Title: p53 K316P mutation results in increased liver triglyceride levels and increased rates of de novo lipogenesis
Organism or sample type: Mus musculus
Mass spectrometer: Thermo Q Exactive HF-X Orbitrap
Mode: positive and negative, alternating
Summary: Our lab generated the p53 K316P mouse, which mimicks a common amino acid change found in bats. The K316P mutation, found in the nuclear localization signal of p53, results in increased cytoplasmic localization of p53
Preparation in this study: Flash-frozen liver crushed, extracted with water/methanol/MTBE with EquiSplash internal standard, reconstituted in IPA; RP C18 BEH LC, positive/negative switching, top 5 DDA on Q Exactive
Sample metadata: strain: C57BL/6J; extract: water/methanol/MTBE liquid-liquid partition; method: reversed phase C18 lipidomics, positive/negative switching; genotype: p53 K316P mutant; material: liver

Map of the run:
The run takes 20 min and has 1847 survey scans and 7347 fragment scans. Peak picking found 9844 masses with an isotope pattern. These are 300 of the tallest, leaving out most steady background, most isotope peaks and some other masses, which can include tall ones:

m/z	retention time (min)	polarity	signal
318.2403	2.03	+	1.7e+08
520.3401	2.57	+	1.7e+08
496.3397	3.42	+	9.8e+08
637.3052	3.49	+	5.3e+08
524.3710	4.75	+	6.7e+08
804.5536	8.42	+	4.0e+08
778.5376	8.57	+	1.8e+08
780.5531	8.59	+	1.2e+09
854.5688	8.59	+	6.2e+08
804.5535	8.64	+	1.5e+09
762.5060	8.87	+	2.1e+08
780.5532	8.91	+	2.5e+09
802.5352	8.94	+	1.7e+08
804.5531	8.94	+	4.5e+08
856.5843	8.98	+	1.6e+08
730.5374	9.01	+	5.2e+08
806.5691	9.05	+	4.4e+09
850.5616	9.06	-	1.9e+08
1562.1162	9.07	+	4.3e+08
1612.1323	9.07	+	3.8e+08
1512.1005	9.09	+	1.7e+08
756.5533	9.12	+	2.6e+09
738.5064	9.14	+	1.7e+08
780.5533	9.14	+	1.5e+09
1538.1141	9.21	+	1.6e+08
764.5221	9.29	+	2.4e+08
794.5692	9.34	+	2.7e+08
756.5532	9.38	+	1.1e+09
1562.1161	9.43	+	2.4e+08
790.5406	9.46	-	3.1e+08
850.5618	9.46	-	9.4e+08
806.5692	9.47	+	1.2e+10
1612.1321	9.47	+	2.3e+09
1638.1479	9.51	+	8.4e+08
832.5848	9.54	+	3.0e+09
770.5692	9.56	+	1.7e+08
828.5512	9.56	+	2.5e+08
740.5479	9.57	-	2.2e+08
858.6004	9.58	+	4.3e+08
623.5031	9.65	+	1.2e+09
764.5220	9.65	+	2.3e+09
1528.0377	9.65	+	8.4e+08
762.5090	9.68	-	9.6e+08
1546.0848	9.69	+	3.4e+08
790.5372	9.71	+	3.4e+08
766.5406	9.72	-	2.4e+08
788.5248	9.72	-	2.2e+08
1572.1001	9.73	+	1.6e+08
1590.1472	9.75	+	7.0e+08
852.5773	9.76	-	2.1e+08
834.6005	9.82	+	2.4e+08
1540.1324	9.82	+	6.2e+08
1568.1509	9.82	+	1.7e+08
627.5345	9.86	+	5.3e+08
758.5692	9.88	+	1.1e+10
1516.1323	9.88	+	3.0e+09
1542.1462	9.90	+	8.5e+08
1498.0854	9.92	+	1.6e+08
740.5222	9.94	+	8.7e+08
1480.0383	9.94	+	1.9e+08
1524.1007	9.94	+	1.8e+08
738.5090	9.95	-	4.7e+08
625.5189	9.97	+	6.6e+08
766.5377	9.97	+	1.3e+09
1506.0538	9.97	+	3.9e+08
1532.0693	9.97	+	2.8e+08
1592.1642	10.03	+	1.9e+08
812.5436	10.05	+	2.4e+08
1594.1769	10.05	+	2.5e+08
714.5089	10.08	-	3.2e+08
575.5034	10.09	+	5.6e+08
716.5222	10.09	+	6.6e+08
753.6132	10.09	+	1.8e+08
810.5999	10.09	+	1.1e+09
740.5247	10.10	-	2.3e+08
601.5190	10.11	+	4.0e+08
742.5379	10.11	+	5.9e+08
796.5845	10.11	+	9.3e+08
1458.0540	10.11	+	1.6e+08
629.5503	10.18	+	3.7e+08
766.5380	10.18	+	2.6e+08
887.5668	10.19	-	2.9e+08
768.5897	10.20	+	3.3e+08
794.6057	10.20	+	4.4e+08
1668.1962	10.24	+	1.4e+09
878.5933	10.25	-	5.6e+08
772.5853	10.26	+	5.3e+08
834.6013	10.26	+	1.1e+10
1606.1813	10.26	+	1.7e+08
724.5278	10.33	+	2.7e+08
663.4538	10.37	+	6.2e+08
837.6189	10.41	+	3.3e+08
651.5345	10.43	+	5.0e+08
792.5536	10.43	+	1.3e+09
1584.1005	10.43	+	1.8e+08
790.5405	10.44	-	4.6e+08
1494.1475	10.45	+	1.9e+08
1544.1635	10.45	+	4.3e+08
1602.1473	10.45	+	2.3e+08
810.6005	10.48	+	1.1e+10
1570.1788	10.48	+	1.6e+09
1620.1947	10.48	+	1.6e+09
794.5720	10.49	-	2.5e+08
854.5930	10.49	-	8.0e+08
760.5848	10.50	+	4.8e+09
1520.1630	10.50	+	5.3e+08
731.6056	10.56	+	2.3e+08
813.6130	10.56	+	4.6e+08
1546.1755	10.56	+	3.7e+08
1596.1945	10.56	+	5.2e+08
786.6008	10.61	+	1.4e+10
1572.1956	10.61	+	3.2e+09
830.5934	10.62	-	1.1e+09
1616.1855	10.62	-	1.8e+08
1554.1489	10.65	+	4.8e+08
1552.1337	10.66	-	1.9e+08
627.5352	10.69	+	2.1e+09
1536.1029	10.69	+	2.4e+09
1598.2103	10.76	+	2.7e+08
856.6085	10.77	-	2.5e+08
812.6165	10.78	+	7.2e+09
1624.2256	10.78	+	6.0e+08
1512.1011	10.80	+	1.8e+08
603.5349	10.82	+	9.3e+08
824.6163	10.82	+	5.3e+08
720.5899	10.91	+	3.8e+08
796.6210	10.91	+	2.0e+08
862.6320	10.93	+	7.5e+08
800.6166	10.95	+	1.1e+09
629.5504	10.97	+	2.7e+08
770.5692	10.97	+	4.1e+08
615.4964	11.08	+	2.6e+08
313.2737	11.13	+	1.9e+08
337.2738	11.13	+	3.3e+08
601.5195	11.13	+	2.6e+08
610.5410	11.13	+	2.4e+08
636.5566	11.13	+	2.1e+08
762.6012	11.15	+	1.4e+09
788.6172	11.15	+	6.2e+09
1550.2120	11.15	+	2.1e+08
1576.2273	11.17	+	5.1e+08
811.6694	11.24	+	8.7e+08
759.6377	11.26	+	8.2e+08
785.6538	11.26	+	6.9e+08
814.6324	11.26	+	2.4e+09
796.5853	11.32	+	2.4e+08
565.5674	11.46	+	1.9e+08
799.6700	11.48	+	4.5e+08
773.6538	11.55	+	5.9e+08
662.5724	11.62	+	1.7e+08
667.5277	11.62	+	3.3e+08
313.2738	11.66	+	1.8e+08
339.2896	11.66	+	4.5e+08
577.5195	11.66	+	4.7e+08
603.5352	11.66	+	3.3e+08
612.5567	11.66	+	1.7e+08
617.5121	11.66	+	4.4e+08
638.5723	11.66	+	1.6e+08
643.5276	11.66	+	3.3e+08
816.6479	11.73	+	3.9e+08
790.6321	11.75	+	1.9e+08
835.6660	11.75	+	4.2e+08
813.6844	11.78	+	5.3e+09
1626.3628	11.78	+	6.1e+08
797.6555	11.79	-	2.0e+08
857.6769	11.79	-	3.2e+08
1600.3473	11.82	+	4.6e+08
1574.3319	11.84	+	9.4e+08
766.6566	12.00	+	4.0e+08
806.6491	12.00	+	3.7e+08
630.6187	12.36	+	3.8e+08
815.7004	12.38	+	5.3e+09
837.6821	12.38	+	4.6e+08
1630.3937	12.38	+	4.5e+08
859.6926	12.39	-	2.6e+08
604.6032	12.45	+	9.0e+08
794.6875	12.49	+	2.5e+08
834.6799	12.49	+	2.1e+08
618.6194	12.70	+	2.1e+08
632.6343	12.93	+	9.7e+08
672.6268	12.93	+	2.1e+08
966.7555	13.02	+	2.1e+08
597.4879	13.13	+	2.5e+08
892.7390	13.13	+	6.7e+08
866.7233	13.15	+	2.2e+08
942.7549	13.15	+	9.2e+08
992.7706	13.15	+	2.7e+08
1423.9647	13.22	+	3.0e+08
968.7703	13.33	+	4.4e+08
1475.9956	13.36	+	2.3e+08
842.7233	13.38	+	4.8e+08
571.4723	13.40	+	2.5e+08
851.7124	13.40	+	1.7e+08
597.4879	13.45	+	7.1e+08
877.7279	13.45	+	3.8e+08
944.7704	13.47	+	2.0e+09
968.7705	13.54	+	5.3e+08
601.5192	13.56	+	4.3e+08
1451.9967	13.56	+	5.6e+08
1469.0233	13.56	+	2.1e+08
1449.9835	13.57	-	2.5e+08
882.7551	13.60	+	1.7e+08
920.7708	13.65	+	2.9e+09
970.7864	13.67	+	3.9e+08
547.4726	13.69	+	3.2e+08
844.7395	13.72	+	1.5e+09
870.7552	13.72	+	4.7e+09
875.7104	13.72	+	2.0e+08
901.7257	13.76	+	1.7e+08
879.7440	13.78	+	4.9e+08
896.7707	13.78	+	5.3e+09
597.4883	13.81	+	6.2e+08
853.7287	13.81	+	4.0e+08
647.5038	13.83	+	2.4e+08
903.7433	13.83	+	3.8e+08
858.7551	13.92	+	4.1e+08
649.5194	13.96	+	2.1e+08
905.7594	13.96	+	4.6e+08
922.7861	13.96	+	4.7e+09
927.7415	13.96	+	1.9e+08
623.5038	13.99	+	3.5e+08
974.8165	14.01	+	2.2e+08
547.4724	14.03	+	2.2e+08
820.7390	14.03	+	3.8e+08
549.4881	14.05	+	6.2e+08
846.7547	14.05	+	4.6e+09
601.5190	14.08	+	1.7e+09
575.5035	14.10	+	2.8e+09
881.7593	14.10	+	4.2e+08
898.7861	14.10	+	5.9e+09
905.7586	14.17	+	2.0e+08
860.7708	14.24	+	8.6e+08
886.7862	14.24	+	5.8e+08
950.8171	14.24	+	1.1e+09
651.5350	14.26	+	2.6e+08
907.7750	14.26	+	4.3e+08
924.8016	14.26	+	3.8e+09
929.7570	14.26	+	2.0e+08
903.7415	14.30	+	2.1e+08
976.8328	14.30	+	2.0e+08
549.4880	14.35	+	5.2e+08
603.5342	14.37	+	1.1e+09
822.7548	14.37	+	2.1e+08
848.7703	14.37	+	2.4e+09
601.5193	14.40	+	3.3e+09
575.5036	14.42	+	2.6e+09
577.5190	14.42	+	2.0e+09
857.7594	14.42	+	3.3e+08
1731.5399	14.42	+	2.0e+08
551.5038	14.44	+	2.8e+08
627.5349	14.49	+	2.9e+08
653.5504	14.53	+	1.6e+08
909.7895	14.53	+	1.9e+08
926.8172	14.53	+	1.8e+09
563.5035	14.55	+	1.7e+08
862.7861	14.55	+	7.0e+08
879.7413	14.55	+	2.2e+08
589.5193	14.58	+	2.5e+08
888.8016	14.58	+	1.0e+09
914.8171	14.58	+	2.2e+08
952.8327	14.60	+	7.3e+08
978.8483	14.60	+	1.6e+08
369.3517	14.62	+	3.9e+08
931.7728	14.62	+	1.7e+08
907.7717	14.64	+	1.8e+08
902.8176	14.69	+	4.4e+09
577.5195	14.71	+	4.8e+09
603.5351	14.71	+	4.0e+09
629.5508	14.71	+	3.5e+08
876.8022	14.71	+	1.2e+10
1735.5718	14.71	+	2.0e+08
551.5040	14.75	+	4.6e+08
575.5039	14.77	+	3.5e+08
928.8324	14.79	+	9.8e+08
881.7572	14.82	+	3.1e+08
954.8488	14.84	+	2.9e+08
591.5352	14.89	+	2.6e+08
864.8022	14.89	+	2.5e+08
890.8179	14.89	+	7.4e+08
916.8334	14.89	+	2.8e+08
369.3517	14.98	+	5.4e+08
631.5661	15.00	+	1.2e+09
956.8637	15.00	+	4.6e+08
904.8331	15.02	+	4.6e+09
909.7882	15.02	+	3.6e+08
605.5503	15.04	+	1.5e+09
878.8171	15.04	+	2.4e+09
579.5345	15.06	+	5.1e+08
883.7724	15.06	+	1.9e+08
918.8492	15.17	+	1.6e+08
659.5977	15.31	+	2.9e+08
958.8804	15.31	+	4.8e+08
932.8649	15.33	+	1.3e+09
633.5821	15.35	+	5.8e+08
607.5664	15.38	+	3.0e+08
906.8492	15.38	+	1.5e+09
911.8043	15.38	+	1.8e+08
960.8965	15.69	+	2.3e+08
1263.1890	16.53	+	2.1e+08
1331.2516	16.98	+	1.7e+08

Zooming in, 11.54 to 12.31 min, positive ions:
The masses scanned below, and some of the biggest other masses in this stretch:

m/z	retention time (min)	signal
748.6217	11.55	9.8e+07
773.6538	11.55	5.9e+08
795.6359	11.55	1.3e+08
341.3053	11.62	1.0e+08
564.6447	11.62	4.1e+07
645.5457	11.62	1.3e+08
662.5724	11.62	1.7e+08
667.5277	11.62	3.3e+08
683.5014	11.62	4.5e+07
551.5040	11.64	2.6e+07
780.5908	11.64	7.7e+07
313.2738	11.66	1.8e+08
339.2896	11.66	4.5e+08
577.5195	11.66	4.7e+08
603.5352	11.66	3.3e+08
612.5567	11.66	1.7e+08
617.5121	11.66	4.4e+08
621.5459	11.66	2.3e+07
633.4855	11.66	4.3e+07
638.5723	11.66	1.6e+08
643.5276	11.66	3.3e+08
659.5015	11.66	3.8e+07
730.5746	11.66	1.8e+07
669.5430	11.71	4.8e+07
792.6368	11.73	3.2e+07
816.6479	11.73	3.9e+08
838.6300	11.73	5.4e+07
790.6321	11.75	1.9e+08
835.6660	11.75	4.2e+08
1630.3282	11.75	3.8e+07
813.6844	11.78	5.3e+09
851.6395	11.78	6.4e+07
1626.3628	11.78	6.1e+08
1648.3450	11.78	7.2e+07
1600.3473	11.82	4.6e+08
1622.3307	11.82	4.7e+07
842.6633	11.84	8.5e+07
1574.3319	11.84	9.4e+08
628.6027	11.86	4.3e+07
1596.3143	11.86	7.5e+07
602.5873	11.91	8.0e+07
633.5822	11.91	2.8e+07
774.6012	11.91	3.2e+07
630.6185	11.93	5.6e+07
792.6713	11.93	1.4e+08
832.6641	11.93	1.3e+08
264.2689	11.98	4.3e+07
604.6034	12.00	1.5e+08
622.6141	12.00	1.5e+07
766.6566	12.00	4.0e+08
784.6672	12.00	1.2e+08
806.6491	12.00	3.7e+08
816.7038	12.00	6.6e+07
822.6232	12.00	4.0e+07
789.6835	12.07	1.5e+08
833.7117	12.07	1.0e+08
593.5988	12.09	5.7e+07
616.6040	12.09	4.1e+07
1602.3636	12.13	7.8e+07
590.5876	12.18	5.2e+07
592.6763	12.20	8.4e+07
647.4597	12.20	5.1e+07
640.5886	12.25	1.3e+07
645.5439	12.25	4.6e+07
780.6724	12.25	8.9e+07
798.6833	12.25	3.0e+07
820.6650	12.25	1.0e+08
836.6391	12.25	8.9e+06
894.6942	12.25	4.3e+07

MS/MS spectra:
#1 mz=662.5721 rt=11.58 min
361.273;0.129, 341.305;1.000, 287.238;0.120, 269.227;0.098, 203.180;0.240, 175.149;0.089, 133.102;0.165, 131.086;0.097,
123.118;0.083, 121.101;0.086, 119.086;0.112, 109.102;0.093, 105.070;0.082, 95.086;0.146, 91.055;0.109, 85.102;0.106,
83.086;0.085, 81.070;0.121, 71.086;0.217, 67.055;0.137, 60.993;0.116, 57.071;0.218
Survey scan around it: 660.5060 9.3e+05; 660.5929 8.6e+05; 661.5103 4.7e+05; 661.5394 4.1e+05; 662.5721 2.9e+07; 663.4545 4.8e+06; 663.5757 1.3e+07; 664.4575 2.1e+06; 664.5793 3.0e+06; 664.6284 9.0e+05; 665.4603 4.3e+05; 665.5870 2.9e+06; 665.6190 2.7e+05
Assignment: [M+NH4]+ of C41H72O5. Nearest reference: DG 18:0_20:4; the fit is partial. Class: diacylglycerol.
Peaks: 91.055 C7H7+; 95.086 C7H11+; 105.070 C8H9+; 109.102 C8H13+; 119.086 C9H11+; 121.101 C9H13+; 123.118 C9H15+; 131.086 C10H11+; 133.102 C10H13+; 175.149 C13H19+; 203.180 C15H23+; 269.227 C20H29+; 287.238 C20H31O+; 341.305 C21H41O3+

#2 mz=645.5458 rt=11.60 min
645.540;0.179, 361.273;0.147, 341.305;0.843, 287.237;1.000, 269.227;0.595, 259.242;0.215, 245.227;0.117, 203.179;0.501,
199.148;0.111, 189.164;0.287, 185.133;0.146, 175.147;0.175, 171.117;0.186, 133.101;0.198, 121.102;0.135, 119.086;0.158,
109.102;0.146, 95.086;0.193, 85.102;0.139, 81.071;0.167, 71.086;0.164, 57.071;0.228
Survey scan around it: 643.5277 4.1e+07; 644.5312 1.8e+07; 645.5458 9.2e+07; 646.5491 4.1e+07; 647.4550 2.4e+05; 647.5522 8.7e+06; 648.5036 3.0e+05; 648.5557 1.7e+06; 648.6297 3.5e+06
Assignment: Appears at about the same time as scan 1, and together they fit one molecule, C41H72O5, as [M+NH4]+ there and [M+H]+ here. That would make the ion C41H73O5+.
Peaks: 57.071 C4H9+; 71.086 C5H11+; 81.071 C6H9+; 85.102 C6H13+; 95.086 C7H11+; 109.102 C8H13+; 119.086 C9H11+; 121.102 C9H13+; 133.101 C10H13+; 171.117 C13H15+; 185.133 C14H17+; 189.164 C14H21+; 199.148 C15H19+; 203.179 C15H23+; 245.227 C18H29+; 259.242 C19H31+; 269.227 C20H29+; 287.237 C20H31O+; 341.305 C21H41O3+; 645.540 precursor

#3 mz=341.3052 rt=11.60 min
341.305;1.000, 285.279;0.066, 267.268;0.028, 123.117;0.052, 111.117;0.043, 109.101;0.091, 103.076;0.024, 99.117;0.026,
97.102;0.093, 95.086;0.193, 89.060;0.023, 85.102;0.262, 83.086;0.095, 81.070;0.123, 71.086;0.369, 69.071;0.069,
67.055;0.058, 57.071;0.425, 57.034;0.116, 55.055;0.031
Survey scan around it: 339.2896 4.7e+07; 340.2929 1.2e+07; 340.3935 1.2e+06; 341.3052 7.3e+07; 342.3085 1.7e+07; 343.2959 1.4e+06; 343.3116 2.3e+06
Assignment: Elutes with scan 1, which has this ion among its fragments, so it may be a piece broken off in the ion source. From this scan alone: Ion formula C21H41O3+; adduct and structure open. (p = 1.00). Likely class: Glycerolipids.
Peaks: 55.055 C4H7+; 57.034 C3H5O+; 57.071 C4H9+; 67.055 C5H7+; 69.071 C5H9+; 71.086 C5H11+; 81.070 C6H9+; 83.086 C6H11+; 85.102 C6H13+; 95.086 C7H11+; 97.102 C7H13+; 99.117 C7H15+; 103.076 C5H11O2+; 109.101 C8H13+; 111.117 C8H15+; 123.117 C9H15+; 267.268 C18H35O+ (loss of C3H6O2); 285.279 C18H37O2+ (loss of C3H4O); 341.305 precursor

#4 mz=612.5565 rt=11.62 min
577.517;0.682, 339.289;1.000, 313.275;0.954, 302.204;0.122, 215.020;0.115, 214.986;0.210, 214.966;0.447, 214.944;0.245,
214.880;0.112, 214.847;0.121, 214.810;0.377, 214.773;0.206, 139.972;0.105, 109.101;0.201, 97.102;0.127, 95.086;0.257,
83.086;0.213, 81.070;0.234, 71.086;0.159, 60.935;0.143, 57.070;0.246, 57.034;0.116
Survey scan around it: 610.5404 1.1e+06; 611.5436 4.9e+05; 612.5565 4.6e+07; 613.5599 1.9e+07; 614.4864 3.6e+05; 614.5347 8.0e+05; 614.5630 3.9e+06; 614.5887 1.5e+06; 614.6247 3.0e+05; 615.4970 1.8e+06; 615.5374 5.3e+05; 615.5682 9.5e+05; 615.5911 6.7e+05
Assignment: Lipid: DG 16:0_18:1 (C37H70O5, [M+NH4]+).
Peaks: 57.034 C3H5O+; 57.070 C4H9+; 71.086 C5H11+; 81.070 C6H9+; 83.086 C6H11+; 95.086 C7H11+; 97.102 C7H13+; 109.101 C8H13+; 313.275 C19H37O3+; 339.289 C21H39O3+

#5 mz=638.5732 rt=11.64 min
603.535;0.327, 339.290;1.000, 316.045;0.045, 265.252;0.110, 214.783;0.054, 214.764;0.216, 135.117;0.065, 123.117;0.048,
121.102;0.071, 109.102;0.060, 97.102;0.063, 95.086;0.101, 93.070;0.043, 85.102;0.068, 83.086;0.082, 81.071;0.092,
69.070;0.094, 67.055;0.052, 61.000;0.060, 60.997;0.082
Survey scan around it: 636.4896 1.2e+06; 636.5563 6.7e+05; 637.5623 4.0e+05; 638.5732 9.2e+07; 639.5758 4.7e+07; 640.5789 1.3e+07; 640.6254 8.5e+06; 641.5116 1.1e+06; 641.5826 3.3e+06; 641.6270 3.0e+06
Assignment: [M+NH4]+ of DG 18:1_18:1, C39H72O5 (rule-based lipid annotation). Chain lengths come from the fragments; sn-positions and double-bond positions are open.
Peaks: 67.055 C5H7+; 69.070 C5H9+; 81.071 C6H9+; 83.086 C6H11+; 85.102 C6H13+; 93.070 C7H9+; 95.086 C7H11+; 97.102 C7H13+; 109.102 C8H13+; 121.102 C9H13+; 123.117 C9H15+; 135.117 C10H15+; 339.290 C21H39O3+; 603.535 C39H71O4+ (loss of H2O + NH3)

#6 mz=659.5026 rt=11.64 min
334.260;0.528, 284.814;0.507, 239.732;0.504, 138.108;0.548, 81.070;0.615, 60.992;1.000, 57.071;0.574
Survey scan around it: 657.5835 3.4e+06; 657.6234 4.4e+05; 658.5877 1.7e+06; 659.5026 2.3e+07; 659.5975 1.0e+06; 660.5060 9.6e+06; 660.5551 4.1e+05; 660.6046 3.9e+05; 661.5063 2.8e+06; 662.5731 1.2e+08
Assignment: Comes out with scan 5, and the two masses fit one molecule, C39H72O5, as [M+NH4]+ there and [M+K]+ here. The ion is then C39H72KO5+.
Peaks: 57.071 C4H9+; 60.992 CHO3+; 81.070 C6H9+

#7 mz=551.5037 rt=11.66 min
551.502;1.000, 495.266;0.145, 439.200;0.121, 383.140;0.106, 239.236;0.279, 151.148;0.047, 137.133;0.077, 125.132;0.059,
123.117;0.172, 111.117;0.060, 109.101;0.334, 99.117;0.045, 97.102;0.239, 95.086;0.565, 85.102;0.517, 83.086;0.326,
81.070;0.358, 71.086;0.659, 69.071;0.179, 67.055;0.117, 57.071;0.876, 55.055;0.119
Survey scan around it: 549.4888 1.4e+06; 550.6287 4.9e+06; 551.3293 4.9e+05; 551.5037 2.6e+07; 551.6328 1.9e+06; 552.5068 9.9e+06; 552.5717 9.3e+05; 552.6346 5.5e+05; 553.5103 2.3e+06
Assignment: Level 4: C35H67O4+.
Peaks: 55.055 C4H7+; 57.071 C4H9+; 67.055 C5H7+; 69.071 C5H9+; 71.086 C5H11+; 81.070 C6H9+; 83.086 C6H11+; 85.102 C6H13+; 95.086 C7H11+; 97.102 C7H13+; 99.117 C7H15+; 109.101 C8H13+; 111.117 C8H15+; 123.117 C9H15+; 125.132 C9H17+; 137.133 C10H17+; 151.148 C11H19+; 551.502 precursor

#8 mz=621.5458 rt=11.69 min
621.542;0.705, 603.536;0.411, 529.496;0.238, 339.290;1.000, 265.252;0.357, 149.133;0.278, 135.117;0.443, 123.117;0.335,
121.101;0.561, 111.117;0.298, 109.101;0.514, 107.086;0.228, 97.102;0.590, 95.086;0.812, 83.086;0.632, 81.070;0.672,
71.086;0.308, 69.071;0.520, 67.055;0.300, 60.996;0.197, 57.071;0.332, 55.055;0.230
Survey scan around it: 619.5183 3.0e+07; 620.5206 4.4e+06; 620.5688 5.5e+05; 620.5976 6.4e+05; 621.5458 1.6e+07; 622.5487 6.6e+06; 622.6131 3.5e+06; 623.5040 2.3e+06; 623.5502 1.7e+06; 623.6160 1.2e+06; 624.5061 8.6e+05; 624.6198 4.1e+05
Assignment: Comes out with scan 5, and together they fit one molecule, C39H72O5, as [M+NH4]+ there and [M+H]+ here. [M+H]+ of DG 18:1_18:1, C39H72O5; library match, given at the level the spectrum supports. Class: diacylglycerol.
Peaks: 55.055 C4H7+; 57.071 C4H9+; 67.055 C5H7+; 69.071 C5H9+; 71.086 C5H11+; 81.070 C6H9+; 83.086 C6H11+; 95.086 C7H11+; 97.102 C7H13+; 107.086 C8H11+; 109.101 C8H13+; 111.117 C8H15+; 121.101 C9H13+; 123.117 C9H15+; 135.117 C10H15+; 149.133 C11H17+; 339.290 C21H39O3+; 621.542 precursor

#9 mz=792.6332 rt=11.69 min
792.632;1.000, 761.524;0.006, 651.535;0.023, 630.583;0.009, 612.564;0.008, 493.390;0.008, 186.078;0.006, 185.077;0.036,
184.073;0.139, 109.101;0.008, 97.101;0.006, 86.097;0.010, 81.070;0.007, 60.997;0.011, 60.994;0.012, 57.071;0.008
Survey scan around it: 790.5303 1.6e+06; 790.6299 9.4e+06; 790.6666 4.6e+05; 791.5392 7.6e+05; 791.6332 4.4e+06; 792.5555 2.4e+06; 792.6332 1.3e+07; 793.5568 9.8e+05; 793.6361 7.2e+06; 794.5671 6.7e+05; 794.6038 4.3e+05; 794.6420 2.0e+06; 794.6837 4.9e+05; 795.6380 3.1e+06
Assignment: Small ions: 109.101 C8H13+, 86.097 C5H12N+, 81.070 C6H9+, 57.071 C4H9+.

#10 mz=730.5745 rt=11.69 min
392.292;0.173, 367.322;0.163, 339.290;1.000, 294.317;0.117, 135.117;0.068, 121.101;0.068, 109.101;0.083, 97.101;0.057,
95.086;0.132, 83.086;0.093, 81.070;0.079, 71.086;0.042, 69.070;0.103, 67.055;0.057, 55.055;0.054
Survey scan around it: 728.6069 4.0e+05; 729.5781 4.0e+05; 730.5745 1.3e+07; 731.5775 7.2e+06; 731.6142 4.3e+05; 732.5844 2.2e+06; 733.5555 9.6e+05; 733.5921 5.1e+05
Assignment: Ion formula C41H81NO7P+; adduct and structure open. (p = 1.00). Likely class: Glycerophospholipids.
Peaks: 55.055 C4H7+; 67.055 C5H7+; 69.070 C5H9+; 71.086 C5H11+; 81.070 C6H9+; 83.086 C6H11+; 95.086 C7H11+; 97.101 C7H13+; 109.101 C8H13+; 121.101 C9H13+; 135.117 C10H15+; 294.317 C20H40N+; 339.290 C21H39O3+; 367.322 C23H43O3+; 392.292 C24H40O4+•

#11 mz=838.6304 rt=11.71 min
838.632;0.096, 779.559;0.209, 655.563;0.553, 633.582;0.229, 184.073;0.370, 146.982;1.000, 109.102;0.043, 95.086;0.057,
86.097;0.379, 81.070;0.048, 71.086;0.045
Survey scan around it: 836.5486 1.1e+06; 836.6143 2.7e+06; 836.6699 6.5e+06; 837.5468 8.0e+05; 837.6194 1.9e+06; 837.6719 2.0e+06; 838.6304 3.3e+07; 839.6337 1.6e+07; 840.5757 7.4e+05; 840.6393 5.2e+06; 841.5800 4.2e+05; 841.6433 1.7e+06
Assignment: [M+Na]+ of PC 38:1, C46H90NO8P. This ion alone may not settle the call. (p = 0.93).
Peaks: 71.086 C5H11+; 81.070 C6H9+; 86.097 C5H12N+; 95.086 C7H11+; 109.102 C8H13+; 146.982 C2H5NaO4P+; 779.559 C43H81NaO8P+ (loss of C3H9N); 838.632 precursor

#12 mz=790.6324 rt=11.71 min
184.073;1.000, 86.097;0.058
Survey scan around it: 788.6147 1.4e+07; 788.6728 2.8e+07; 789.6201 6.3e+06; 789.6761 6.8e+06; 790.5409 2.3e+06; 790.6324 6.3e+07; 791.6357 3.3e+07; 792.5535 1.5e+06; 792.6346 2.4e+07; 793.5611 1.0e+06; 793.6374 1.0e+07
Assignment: PC 36:0, C44H88NO8P, [M+H]+; phosphatidylcholine by its class-specific fragments.
Peaks: 86.097 C5H12N+; 184.073 C5H15NO4P+

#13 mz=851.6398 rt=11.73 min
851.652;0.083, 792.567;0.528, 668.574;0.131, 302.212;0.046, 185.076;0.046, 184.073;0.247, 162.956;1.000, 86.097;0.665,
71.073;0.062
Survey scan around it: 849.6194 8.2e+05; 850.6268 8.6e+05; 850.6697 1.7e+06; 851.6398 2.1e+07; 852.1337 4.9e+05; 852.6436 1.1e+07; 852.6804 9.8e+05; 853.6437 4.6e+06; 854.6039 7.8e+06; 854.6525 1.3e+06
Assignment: [M+K]+ of SM 42:2;O2, C47H93N2O6P. This ion alone may not settle the call. (p = 0.93).
Peaks: 86.097 C5H12N+; 302.212 C19H28NO2+; 792.567 C44H84KNO6P+ (loss of C3H9N); 851.652 precursor

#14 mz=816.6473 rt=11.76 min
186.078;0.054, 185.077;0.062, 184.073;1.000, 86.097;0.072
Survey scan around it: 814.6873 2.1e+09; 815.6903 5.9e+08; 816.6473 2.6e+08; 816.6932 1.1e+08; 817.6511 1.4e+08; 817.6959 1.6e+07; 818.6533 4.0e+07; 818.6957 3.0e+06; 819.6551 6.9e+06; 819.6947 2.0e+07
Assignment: Comes out with scan 11, and the two masses fit one molecule, C46H90NO8P, as [M+Na]+ there and [M+H]+ here. Level 3: PC 38:1 | C46H90NO8P | [M+H]+. Only the total of carbons and double bonds is known.
Peaks: 86.097 C5H12N+; 184.073 C5H15NO4P+

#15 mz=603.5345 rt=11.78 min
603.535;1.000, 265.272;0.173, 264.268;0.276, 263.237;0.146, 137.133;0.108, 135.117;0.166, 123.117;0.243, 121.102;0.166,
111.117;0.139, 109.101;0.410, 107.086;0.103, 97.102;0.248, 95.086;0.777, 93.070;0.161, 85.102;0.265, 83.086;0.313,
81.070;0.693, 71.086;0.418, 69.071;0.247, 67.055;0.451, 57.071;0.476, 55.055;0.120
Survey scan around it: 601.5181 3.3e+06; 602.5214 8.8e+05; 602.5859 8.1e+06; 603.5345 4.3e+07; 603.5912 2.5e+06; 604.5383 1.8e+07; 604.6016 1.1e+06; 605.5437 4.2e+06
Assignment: Appears at about the same time as scan 5, and together they fit one molecule, C39H72O5, as [M+NH4]+ there and [M+H-H2O]+ here. That would make the ion C39H71O4+.
Peaks: 55.055 C4H7+; 57.071 C4H9+; 67.055 C5H7+; 69.071 C5H9+; 71.086 C5H11+; 81.070 C6H9+; 83.086 C6H11+; 85.102 C6H13+; 93.070 C7H9+; 95.086 C7H11+; 97.102 C7H13+; 107.086 C8H11+; 109.101 C8H13+; 111.117 C8H15+; 121.102 C9H13+; 123.117 C9H15+; 135.117 C10H15+; 137.133 C10H17+; 263.237 C18H31O+; 603.535 precursor

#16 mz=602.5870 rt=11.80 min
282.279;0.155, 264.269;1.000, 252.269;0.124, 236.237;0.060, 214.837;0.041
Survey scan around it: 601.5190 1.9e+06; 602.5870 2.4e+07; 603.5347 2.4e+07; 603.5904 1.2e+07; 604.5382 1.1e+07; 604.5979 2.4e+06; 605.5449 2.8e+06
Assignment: Fragments are those of a ceramide. Mass fits Cer 18:1;O2/22:1, C40H77NO3, as [M+H-H2O]+.
Peaks: 252.269 C17H34N+; 264.269 C18H34N+; 282.279 C18H36NO+

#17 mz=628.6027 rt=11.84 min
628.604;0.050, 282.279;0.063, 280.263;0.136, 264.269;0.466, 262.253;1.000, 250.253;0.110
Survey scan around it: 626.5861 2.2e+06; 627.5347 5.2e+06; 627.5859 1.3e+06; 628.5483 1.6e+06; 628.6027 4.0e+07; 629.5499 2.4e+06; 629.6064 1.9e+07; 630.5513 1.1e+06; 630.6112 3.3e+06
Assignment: ceramide; Cer 42:3;O2; C42H79NO3; [M+H-H2O]+. Sum composition; the individual chains are not resolved.
Peaks: 250.253 C17H32N+; 262.253 C18H32N+; 264.269 C18H34N+; 280.263 C18H34NO+; 628.604 precursor

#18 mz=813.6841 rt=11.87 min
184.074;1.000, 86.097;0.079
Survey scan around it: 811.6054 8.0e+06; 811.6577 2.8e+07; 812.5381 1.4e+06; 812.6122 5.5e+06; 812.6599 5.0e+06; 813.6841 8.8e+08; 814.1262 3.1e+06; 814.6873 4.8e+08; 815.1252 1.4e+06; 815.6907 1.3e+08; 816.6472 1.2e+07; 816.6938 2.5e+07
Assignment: Elutes with scan 13, and the two masses fit one molecule, C47H93N2O6P, as [M+K]+ there and [M+H]+ here. sphingomyelin; SM 42:2;O2; C47H93N2O6P; [M+H]+. Only the total of carbons and double bonds is known.
Peaks: 86.097 C5H12N+; 184.074 C5H15NO4P+

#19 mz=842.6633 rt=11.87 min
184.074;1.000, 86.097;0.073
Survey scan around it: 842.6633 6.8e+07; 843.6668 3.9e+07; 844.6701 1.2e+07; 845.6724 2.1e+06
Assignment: Level 3: PC 40:2 | C48H92NO8P | [M+H]+. Sum composition; the individual chains are not resolved.
Peaks: 86.097 C5H12N+; 184.074 C5H15NO4P+

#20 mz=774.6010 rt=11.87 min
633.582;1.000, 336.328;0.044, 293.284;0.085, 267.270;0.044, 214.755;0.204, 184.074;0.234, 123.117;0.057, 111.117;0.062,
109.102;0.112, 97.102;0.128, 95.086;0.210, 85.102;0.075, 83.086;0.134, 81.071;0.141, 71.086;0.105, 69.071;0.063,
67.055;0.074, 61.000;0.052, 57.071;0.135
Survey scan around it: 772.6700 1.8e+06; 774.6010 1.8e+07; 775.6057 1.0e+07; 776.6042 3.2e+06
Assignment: Ion formula C43H85NO8P+; adduct and structure open. (p = 1.00). Likely class: Glycerophospholipids.
Peaks: 57.071 C4H9+; 67.055 C5H7+; 69.071 C5H9+; 71.086 C5H11+; 81.071 C6H9+; 83.086 C6H11+; 85.102 C6H13+; 95.086 C7H11+; 97.102 C7H13+; 109.102 C8H13+; 111.117 C8H15+; 123.117 C9H15+; 184.074 C5H15NO4P+; 267.270 C18H35O+; 293.284 C20H37O+; 336.328 C22H42NO+; 633.582 C41H77O4+

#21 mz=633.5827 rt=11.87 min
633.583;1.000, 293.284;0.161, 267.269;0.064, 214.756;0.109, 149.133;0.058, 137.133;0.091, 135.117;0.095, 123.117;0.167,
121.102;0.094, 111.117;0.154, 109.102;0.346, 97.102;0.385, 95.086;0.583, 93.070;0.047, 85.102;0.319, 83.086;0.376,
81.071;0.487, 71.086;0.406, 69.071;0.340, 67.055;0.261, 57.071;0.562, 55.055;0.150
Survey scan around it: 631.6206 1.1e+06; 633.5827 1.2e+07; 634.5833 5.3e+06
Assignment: Elutes with scan 20, whose fragments include this mass, so it may be a piece broken off in the ion source. From this scan alone: Ion formula C41H77O4+; adduct and structure open. (p = 0.93). Likely class: Glycerolipids.
Peaks: 55.055 C4H7+; 57.071 C4H9+; 67.055 C5H7+; 69.071 C5H9+; 71.086 C5H11+; 81.071 C6H9+; 83.086 C6H11+; 85.102 C6H13+; 93.070 C7H9+; 95.086 C7H11+; 97.102 C7H13+; 109.102 C8H13+; 111.117 C8H15+; 121.102 C9H13+; 123.117 C9H15+; 135.117 C10H15+; 137.133 C10H17+; 149.133 C11H17+; 267.269 C18H35O+; 633.583 precursor

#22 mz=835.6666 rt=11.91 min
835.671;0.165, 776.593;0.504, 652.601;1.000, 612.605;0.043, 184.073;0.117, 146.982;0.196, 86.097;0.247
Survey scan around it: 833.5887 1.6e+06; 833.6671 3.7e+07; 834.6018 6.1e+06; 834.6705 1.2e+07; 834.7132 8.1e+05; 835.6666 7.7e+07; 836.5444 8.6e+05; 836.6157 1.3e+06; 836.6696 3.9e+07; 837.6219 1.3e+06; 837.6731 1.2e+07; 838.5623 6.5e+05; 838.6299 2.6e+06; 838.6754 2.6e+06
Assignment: Comes out with scan 13, and together they fit one molecule, C47H93N2O6P, as [M+K]+ there and [M+Na]+ here. [M+Na]+ of SM 42:2;O2, C47H93N2O6P. (p = 0.96).
Peaks: 86.097 C5H12N+; 146.982 C2H5NaO4P+; 652.601 C42H79NNaO2+; 776.593 C44H84NNaO6P+ (loss of C3H9N); 835.671 precursor

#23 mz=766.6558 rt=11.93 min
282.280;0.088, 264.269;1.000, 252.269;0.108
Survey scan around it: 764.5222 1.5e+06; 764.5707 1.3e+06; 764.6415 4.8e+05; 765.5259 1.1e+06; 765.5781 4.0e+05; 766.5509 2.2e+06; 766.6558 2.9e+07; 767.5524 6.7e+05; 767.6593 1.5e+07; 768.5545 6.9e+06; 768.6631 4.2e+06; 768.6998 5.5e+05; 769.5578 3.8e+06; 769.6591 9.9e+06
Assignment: Likely formula C46H89NO8 ([M+H-H2O]+, ion C46H88NO7+). (p = 0.98).
Peaks: 252.269 C17H34N+; 264.269 C18H34N+; 282.280 C18H36NO+

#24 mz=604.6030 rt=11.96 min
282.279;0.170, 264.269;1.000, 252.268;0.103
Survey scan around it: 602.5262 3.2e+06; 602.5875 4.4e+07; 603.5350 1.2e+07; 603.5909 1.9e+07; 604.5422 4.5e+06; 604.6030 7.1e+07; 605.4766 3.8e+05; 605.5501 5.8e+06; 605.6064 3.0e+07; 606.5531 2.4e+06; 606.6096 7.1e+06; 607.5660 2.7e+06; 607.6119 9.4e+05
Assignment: Ion formula C40H78NO2+; adduct and structure open. (p = 1.00). Likely class: Sphingolipids.
Peaks: 264.269 C18H34N+; 282.279 C18H36NO+

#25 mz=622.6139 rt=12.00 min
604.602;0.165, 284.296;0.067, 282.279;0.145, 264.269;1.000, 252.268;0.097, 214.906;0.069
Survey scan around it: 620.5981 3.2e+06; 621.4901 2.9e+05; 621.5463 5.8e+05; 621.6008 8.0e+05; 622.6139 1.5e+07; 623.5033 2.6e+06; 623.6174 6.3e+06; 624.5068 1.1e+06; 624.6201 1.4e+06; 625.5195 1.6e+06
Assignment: Cer 18:1;O2/22:0, C40H79NO3, [M+H]+; ceramide by its class-specific fragments.
Peaks: 264.269 C18H34N+; 282.279 C18H36NO+; 284.296 C18H38NO+

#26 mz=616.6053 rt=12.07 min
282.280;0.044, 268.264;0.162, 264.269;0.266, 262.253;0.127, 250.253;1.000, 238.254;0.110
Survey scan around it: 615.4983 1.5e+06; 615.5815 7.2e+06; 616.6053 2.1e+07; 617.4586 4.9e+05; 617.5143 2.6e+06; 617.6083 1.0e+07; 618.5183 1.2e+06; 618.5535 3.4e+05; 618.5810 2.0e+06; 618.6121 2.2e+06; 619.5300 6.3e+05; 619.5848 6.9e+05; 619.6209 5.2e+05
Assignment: A weak lead: Cer 41:2;O2, C41H79NO3, [M+H-H2O]+. (p = 0.95).
Peaks: 238.254 C16H32N+; 250.253 C17H32N+; 262.253 C18H32N+; 264.269 C18H34N+; 268.264 C17H34NO+; 282.280 C18H36NO+

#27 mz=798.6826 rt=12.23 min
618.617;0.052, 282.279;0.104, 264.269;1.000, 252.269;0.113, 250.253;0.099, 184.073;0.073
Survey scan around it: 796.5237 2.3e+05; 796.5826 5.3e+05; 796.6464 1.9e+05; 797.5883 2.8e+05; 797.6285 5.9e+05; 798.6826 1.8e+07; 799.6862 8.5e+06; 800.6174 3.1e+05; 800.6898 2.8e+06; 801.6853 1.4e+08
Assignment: Fragments are those of a hexosylceramide. Mass fits HexCer 18:1;O2/23:0, C47H91NO8, as [M+H]+.
Peaks: 250.253 C17H32N+; 252.269 C17H34N+; 264.269 C18H34N+; 282.279 C18H36NO+

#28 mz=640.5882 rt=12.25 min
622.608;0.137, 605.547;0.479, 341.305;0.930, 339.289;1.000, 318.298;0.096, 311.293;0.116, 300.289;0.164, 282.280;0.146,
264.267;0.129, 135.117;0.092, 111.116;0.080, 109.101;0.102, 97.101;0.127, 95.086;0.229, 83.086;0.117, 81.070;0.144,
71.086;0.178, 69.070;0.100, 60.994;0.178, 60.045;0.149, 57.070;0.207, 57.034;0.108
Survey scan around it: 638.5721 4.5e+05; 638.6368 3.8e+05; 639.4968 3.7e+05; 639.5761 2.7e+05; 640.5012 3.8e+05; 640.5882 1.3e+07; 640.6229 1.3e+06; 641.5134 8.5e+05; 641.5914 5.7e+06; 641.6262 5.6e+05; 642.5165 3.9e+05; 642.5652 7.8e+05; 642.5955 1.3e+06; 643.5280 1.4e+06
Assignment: Likely formula C39H74O5 ([M+NH4]+, ion C39H78NO5+). (p = 0.95). Likely class: Glycerolipids.
Peaks: 57.034 C3H5O+; 57.070 C4H9+; 69.070 C5H9+; 71.086 C5H11+; 81.070 C6H9+; 83.086 C6H11+; 95.086 C7H11+; 97.101 C7H13+; 109.101 C8H13+; 111.116 C8H15+; 135.117 C10H15+; 282.280 C18H36NO+; 339.289 C21H39O3+

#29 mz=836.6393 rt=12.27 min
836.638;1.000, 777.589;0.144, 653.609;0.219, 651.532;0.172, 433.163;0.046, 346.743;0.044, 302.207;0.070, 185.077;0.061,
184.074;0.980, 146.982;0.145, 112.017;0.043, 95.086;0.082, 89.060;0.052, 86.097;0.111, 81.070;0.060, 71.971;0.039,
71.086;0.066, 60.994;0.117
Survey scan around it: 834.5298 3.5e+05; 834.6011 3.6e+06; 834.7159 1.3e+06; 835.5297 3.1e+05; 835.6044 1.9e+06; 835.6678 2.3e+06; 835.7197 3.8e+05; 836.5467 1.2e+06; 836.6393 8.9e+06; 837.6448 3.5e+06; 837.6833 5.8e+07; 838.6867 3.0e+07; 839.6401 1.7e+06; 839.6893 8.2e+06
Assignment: Comes out with scan 27, and the two masses fit one molecule, C47H91NO8, as [M+H]+ there and [M+K]+ here. Without that clue: Small ions: 95.086 C7H11+, 89.060 C4H9O2+, 86.097 C5H12N+, 81.070 C6H9+, 71.086 C5H11+.

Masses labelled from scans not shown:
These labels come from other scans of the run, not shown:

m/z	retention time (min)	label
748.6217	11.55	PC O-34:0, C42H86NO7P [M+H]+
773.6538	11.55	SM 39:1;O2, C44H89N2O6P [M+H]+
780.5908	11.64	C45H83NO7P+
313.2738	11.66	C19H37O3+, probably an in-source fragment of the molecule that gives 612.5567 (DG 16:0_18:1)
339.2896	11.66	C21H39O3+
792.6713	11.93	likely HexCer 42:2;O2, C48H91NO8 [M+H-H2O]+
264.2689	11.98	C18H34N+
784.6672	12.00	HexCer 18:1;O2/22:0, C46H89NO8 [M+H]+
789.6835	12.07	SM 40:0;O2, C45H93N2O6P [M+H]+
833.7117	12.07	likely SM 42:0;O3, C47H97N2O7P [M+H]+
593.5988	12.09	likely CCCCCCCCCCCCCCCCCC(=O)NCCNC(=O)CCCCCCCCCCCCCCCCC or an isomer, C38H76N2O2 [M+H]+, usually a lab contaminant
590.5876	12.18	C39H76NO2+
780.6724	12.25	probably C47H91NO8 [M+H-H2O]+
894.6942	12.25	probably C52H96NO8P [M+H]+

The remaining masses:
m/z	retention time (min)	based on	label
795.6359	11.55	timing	probably [M+Na]+ of the molecule that gives 773.6538 (SM 39:1;O2)
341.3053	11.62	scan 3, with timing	C21H41O3+, probably an in-source fragment of the molecule that gives 662.5724 (tentatively DG 18:0_20:4 or an isomer)
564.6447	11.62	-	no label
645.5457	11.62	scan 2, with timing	probably [M+H]+ of the molecule that gives 662.5724 (tentatively DG 18:0_20:4 or an isomer)
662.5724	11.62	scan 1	tentatively DG 18:0_20:4 or an isomer, C41H72O5 [M+NH4]+
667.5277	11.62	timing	probably [M+Na]+ of the molecule that gives 662.5724 (tentatively DG 18:0_20:4 or an isomer)
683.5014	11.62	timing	probably [M+K]+ of the molecule that gives 662.5724 (tentatively DG 18:0_20:4 or an isomer)
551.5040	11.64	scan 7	C35H67O4+
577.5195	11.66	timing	probably [M+H-H2O]+ of the molecule that gives 612.5567 (DG 16:0_18:1)
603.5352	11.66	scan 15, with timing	probably [M+H-H2O]+ of the molecule that gives 638.5723 (DG 18:1_18:1)
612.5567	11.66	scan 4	DG 16:0_18:1, C37H70O5 [M+NH4]+
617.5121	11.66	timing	probably [M+Na]+ of the molecule that gives 612.5567 (DG 16:0_18:1)
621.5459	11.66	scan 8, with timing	probably [M+H]+ of the molecule that gives 638.5723 (DG 18:1_18:1)
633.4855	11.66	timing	probably [M+K]+ of the molecule that gives 612.5567 (DG 16:0_18:1)
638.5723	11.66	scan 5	DG 18:1_18:1, C39H72O5 [M+NH4]+
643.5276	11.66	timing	probably [M+Na]+ of the molecule that gives 638.5723 (DG 18:1_18:1)
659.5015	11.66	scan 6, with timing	probably [M+K]+ of the molecule that gives 638.5723 (DG 18:1_18:1)
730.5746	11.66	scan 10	C41H81NO7P+
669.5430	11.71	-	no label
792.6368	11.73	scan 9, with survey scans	probably an isotope peak of 790.6321
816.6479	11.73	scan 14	PC 38:1, C46H90NO8P [M+H]+
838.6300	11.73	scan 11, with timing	probably [M+Na]+ of the molecule that gives 816.6479 (PC 38:1)
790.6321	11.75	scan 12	PC 36:0, C44H88NO8P [M+H]+
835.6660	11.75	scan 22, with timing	probably [M+Na]+ of the molecule that gives 813.6844 (SM 42:2;O2)
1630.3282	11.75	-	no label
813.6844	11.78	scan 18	SM 42:2;O2, C47H93N2O6P [M+H]+
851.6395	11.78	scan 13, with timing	probably [M+K]+ of the molecule that gives 813.6844 (SM 42:2;O2)
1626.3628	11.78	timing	probably [2M+H]+ of the molecule that gives 813.6844 (SM 42:2;O2)
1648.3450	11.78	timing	probably [2M+Na]+ of the molecule that gives 813.6844 (SM 42:2;O2)
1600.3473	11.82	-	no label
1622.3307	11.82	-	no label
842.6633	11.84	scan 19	PC 40:2, C48H92NO8P [M+H]+
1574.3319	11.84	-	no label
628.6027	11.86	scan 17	Cer 42:3;O2, C42H79NO3 [M+H-H2O]+
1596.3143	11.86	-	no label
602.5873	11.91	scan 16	Cer 18:1;O2/22:1, C40H77NO3 [M+H-H2O]+
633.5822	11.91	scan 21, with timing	C41H77O4+, probably an in-source fragment of the molecule that gives 774.6012 (C43H85NO8P+)
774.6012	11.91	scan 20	C43H85NO8P+
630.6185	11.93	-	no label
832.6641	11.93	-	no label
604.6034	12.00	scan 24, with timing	probably [M+H-H2O]+ of the molecule that gives 622.6141 (Cer 18:1;O2/22:0)
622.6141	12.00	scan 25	Cer 18:1;O2/22:0, C40H79NO3 [M+H]+
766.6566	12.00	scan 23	probably C46H89NO8 [M+H-H2O]+
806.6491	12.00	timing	probably [M+Na]+ of the molecule that gives 784.6672 (HexCer 18:1;O2/22:0)
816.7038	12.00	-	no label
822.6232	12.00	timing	probably [M+K]+ of the molecule that gives 784.6672 (HexCer 18:1;O2/22:0)
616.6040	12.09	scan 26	tentatively Cer 41:2;O2, C41H79NO3 [M+H-H2O]+
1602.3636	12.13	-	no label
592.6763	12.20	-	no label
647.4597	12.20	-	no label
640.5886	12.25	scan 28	probably C39H74O5 [M+NH4]+
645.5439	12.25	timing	probably [M+Na]+ of the molecule that gives 640.5886 (C39H74O5)
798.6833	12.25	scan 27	HexCer 18:1;O2/23:0, C47H91NO8 [M+H]+
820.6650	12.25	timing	probably [M+Na]+ of the molecule that gives 798.6833 (HexCer 18:1;O2/23:0)
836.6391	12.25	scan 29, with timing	probably [M+K]+ of the molecule that gives 798.6833 (HexCer 18:1;O2/23:0)

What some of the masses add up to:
- At 11.55 min, 2 masses probably come from one molecule, SM 39:1;O2 (C44H89N2O6P): 773.6538 [M+H]+ and 795.6359 [M+Na]+.
- At 11.62 min, 5 masses probably come from one molecule, tentatively DG 18:0_20:4 or an isomer (C41H72O5): 662.5724 [M+NH4]+, 645.5457 [M+H]+, 667.5277 [M+Na]+, 683.5014 [M+K]+ and 341.3053 fragment.
- At 11.66 min, 5 masses probably come from one molecule, DG 16:0_18:1 (C37H70O5): 612.5567 [M+NH4]+, 617.5121 [M+Na]+, 633.4855 [M+K]+, 577.5195 [M+H-H2O]+ and 313.2738 fragment.
- At 11.66 min, 5 masses probably come from one molecule, DG 18:1_18:1 (C39H72O5): 638.5723 [M+NH4]+, 621.5459 [M+H]+, 643.5276 [M+Na]+, 659.5015 [M+K]+ and 603.5352 [M+H-H2O]+.
- At 11.73 min, 2 masses probably come from one molecule, PC 38:1 (C46H90NO8P): 816.6479 [M+H]+ and 838.6300 [M+Na]+.
- At 11.78 min, 5 masses probably come from one molecule, SM 42:2;O2 (C47H93N2O6P): 813.6844 [M+H]+, 835.6660 [M+Na]+, 851.6395 [M+K]+, 1626.3628 [2M+H]+ and 1648.3450 [2M+Na]+.
- At 12.00 min, 2 masses probably come from one molecule, Cer 18:1;O2/22:0 (C40H79NO3): 622.6141 [M+H]+ and 604.6034 [M+H-H2O]+.
- At 12.00 min, 3 masses probably come from one molecule, HexCer 18:1;O2/22:0 (C46H89NO8): 784.6672 [M+H]+, 806.6491 [M+Na]+ and 822.6232 [M+K]+.
- At 12.25 min, 3 masses probably come from one molecule, HexCer 18:1;O2/23:0 (C47H91NO8): 798.6833 [M+H]+, 820.6650 [M+Na]+ and 836.6391 [M+K]+.
- At 12.25 min, 2 masses probably come from one molecule, C39H74O5: 640.5886 [M+NH4]+ and 645.5439 [M+Na]+.